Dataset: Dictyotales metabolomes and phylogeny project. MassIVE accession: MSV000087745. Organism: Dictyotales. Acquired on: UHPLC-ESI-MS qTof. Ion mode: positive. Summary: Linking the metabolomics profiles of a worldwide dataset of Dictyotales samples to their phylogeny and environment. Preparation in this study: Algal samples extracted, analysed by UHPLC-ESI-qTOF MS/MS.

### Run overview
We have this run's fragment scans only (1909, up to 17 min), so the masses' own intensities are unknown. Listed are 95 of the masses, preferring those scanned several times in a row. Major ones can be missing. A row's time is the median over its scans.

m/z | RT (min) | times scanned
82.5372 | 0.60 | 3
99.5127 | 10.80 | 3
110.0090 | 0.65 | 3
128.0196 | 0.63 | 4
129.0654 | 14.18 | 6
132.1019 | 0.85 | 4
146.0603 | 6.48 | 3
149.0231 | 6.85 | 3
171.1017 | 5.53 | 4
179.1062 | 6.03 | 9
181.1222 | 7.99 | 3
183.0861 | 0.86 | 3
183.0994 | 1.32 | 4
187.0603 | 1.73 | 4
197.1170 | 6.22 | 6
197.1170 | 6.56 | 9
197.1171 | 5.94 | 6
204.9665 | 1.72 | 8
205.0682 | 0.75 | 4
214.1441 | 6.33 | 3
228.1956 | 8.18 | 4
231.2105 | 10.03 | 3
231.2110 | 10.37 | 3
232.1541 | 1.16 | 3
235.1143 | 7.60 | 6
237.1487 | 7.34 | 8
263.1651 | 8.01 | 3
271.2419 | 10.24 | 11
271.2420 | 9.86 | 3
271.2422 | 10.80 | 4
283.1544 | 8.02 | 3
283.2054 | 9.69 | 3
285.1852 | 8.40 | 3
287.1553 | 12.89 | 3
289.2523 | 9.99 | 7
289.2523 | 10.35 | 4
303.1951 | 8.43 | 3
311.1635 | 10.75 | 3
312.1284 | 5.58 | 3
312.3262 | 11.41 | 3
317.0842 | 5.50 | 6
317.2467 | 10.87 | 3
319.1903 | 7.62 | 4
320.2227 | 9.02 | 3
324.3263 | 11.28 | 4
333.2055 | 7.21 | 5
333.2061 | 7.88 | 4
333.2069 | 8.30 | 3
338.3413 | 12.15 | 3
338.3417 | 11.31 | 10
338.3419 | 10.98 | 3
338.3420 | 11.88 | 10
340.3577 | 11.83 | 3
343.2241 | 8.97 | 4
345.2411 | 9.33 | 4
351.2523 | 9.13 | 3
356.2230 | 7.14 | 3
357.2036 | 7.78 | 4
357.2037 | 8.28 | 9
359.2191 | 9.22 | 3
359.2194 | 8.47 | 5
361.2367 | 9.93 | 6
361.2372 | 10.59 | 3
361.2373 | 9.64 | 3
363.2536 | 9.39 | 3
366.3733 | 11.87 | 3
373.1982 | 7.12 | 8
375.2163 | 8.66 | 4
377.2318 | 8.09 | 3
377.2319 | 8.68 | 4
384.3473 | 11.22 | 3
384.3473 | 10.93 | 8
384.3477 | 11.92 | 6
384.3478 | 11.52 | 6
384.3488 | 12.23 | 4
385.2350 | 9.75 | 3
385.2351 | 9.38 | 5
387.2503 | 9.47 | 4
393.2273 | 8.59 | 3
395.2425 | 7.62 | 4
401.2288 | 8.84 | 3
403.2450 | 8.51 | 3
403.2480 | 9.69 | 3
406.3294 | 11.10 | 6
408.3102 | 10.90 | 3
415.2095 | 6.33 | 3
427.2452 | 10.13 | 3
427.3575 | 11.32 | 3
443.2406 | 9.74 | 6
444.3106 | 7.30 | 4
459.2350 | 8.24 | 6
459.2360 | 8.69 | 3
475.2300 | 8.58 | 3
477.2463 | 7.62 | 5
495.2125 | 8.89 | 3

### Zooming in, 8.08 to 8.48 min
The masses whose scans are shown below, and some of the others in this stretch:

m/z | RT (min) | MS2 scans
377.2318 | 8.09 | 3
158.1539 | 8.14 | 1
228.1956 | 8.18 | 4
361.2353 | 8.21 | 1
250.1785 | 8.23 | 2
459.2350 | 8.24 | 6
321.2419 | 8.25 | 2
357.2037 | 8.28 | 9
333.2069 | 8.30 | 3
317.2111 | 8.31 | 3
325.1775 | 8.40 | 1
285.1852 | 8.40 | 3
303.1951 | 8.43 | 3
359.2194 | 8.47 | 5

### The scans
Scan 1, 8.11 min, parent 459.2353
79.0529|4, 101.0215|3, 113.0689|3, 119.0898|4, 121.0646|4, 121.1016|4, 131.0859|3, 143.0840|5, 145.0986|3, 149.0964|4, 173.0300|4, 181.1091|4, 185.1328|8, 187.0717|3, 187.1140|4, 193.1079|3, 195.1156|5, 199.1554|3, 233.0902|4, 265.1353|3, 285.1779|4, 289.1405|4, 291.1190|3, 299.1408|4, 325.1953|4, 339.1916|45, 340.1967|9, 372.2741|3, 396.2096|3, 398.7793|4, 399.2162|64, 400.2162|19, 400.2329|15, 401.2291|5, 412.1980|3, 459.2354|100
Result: Composition C24H36NaO7+; not identified further. Estimated probability 0.92.

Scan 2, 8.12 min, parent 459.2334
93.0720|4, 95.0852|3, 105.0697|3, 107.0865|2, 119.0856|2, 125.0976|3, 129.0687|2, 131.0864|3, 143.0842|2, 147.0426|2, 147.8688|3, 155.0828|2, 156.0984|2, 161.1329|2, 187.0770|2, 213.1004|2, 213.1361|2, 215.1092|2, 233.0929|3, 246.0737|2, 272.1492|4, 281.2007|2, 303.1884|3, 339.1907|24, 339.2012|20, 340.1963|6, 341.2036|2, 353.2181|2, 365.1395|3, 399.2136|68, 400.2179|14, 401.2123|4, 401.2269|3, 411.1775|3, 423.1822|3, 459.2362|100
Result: Ion C24H36NaO7+, likely [M+Na]+ of C24H36O7; structure open. Estimated probability 0.71.

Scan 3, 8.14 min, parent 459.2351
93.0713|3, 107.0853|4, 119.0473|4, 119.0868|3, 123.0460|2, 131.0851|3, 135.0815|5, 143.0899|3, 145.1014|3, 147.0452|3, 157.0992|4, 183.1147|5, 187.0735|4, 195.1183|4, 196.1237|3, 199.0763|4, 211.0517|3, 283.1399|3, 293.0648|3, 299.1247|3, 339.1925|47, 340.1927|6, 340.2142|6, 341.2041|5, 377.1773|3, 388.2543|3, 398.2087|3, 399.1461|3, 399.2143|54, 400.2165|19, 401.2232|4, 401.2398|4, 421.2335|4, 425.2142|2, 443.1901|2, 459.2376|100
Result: Composition C24H36NaO7+; not identified further. Estimated probability 0.96.

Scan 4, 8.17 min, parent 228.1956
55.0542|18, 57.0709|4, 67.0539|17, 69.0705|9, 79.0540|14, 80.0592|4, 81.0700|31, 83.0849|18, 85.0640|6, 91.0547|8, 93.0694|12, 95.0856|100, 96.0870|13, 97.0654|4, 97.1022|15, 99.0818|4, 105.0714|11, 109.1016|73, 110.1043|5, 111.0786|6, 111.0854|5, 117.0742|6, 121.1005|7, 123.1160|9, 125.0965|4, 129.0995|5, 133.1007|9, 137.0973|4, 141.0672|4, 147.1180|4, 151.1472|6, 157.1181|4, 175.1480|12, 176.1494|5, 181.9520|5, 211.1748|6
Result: Composition C13H26NO2+; not identified further. Estimated probability 0.98.

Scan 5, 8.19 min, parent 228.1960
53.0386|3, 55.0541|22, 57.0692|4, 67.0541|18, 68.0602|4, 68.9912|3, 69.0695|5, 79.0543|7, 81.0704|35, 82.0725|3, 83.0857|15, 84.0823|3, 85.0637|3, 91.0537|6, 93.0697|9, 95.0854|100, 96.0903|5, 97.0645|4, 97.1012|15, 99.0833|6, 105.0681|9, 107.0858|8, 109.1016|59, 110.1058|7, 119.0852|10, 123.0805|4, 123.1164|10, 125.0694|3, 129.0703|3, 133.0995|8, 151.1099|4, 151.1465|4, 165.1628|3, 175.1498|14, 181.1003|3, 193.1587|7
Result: Composition C13H26NO2+; not identified further. Estimated probability 1.00.

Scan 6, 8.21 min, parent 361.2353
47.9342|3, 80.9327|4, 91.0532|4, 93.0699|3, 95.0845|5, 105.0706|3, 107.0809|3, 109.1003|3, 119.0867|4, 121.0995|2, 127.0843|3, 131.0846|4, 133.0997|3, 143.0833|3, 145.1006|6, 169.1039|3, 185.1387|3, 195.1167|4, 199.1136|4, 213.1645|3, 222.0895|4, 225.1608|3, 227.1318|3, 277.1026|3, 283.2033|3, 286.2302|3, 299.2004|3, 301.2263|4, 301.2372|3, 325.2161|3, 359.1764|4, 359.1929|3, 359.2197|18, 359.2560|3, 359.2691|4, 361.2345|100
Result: Mass differences fit 2 H2O to 325.2161. Fragments with one fitting formula: 145.1006 C11H13+, 131.0846 C10H11+, 109.1003 C8H13+, 107.0809 C3H11N2O2+, 93.0699 C7H9+.

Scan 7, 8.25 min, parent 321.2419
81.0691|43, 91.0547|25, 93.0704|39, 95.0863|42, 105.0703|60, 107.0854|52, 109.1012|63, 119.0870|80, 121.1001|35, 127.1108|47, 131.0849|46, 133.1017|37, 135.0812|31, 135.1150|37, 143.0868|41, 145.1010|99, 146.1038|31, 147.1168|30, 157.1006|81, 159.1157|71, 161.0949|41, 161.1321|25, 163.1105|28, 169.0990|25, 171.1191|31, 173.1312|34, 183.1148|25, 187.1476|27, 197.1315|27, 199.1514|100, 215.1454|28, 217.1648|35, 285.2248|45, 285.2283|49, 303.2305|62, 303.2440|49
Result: Composition C20H33O3+; not identified further.

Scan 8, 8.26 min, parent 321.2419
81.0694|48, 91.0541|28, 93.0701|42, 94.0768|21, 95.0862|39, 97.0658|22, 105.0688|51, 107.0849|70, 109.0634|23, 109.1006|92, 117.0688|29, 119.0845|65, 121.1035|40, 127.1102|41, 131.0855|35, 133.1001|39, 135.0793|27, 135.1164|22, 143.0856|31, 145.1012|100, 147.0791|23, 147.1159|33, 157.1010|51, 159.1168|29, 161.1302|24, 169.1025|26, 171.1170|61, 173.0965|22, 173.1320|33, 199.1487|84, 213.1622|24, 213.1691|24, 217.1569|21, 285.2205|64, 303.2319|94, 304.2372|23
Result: Composition C20H33O3+; not identified further. Estimated probability 1.00.

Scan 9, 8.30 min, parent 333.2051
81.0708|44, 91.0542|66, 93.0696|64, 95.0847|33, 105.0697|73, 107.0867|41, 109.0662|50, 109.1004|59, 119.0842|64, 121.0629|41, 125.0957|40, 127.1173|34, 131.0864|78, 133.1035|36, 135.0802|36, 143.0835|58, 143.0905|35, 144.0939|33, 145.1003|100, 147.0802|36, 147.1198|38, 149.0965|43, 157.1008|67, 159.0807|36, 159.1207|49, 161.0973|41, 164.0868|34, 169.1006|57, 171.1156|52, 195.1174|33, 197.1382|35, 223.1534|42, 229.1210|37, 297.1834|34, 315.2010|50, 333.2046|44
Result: Composition C20H29O4+; not identified further. Estimated probability 1.00.

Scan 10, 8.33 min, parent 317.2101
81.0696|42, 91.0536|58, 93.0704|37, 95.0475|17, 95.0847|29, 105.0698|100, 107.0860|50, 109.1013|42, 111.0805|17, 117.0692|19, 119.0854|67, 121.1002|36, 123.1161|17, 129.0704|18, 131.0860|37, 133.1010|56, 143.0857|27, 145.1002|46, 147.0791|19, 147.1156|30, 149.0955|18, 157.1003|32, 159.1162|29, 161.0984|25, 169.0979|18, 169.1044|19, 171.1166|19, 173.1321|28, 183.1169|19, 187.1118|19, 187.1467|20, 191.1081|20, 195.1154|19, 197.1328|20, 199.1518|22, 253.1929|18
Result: Composition C20H29O3+; not identified further. Estimated probability 1.00.

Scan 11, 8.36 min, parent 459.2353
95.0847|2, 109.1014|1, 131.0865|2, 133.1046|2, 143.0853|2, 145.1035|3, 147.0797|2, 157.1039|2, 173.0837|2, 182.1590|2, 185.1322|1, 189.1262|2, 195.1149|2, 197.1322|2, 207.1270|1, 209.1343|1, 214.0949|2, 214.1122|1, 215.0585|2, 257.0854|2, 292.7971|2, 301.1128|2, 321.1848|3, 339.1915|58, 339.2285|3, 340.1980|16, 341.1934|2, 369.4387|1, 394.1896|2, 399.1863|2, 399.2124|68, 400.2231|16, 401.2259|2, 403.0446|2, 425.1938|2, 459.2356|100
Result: Ion C24H36NaO7+, likely [M+Na]+ of C24H36O7; structure open. Estimated probability 0.91.

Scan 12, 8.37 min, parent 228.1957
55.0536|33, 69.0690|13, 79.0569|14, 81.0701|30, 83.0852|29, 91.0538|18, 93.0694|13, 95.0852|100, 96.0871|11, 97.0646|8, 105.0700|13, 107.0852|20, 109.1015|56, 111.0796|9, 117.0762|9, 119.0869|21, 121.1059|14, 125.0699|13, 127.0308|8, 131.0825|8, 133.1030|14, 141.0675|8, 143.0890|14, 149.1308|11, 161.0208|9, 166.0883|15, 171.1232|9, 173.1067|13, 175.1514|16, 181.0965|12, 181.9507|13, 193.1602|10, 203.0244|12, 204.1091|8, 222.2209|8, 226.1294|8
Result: Composition C13H26NO2+; not identified further. Estimated probability 0.99.

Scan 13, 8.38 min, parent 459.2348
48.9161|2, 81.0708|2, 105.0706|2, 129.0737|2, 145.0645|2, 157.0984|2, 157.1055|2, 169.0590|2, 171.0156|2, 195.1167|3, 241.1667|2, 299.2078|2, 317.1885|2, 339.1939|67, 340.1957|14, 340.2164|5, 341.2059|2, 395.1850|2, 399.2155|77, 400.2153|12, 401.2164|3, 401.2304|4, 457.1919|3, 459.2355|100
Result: Ion C24H36NaO7+, likely [M+Na]+ of C24H36O7; structure open. Estimated probability 0.91.

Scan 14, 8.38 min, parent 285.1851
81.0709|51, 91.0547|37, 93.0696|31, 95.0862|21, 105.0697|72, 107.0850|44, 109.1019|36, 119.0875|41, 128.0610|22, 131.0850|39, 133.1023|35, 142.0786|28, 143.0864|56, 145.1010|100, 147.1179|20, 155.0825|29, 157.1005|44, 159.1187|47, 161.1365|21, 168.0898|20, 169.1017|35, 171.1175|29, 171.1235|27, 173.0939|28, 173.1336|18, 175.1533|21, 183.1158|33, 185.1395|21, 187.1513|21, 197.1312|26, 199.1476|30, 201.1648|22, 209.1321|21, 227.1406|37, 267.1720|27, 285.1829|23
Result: Ion formula probably C19H25O2+. Estimated probability 0.77.

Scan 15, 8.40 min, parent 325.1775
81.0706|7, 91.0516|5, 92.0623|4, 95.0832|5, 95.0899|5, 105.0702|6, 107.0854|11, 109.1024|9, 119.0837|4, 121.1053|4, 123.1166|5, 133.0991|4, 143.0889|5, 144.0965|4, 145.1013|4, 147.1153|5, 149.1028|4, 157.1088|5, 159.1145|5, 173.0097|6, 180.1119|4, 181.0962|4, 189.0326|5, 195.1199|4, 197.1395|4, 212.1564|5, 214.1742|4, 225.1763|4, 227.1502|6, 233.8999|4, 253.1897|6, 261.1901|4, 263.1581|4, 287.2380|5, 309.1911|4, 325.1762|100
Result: Ion formula probably C19H26NaO3+.

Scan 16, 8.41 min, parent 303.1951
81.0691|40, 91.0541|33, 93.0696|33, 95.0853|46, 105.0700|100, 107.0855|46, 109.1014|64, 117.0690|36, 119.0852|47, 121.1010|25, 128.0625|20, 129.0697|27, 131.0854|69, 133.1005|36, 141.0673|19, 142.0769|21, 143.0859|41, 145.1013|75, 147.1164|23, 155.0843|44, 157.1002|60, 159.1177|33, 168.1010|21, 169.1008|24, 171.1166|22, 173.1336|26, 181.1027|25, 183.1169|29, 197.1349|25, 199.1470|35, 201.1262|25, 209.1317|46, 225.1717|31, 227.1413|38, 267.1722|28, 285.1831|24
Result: Composition C19H27O3+; not identified further. Estimated probability 1.00.

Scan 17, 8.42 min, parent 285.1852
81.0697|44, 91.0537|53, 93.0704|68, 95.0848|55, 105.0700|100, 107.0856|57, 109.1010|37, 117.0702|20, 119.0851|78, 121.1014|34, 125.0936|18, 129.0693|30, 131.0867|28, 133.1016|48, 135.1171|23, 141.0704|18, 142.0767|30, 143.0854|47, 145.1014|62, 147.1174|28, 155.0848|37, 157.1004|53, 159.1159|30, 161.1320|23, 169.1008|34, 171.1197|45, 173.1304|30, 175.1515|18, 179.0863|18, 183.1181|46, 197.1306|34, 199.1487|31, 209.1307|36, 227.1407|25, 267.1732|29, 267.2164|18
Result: Ion formula probably C19H25O2+. Estimated probability 0.77.

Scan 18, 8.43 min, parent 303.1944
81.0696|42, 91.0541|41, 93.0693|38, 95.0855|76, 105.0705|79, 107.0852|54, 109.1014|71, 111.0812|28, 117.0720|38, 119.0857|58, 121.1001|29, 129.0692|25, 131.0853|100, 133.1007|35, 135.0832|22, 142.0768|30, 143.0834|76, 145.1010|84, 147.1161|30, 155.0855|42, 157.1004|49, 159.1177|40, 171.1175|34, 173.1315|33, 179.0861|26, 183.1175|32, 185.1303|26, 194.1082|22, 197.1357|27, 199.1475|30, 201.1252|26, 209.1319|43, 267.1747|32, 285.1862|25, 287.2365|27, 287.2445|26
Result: Composition C19H27O3+; not identified further. Estimated probability 1.00.

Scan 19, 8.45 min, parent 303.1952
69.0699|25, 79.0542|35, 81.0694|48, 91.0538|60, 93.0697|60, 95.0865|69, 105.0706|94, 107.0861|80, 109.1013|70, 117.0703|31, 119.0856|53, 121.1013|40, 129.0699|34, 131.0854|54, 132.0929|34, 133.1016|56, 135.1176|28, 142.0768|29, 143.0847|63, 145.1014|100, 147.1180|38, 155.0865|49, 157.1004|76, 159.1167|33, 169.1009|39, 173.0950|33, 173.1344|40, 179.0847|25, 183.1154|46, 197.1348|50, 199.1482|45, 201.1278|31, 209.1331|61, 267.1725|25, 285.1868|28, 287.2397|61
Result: Composition C19H27O3+; not identified further. Estimated probability 1.00.

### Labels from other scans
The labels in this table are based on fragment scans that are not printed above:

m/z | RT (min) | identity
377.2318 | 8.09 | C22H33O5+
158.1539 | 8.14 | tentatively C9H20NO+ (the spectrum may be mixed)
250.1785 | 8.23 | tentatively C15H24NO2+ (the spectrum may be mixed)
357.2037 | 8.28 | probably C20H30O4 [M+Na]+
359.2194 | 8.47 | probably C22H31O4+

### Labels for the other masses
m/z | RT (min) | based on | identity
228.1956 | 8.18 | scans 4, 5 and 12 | C13H26NO2+
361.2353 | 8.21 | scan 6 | unlabelled
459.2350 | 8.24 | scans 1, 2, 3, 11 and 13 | probably C24H36O7 [M+Na]+
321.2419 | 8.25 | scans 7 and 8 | probably C20H33O3+
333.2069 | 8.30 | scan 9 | C20H29O4+
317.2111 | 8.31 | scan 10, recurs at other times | C20H29O3+ (perhaps background, or a peak's tail)
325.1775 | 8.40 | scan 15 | tentatively C19H26NaO3+
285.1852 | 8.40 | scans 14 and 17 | tentatively C19H25O2+
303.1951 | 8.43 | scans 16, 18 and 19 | C19H27O3+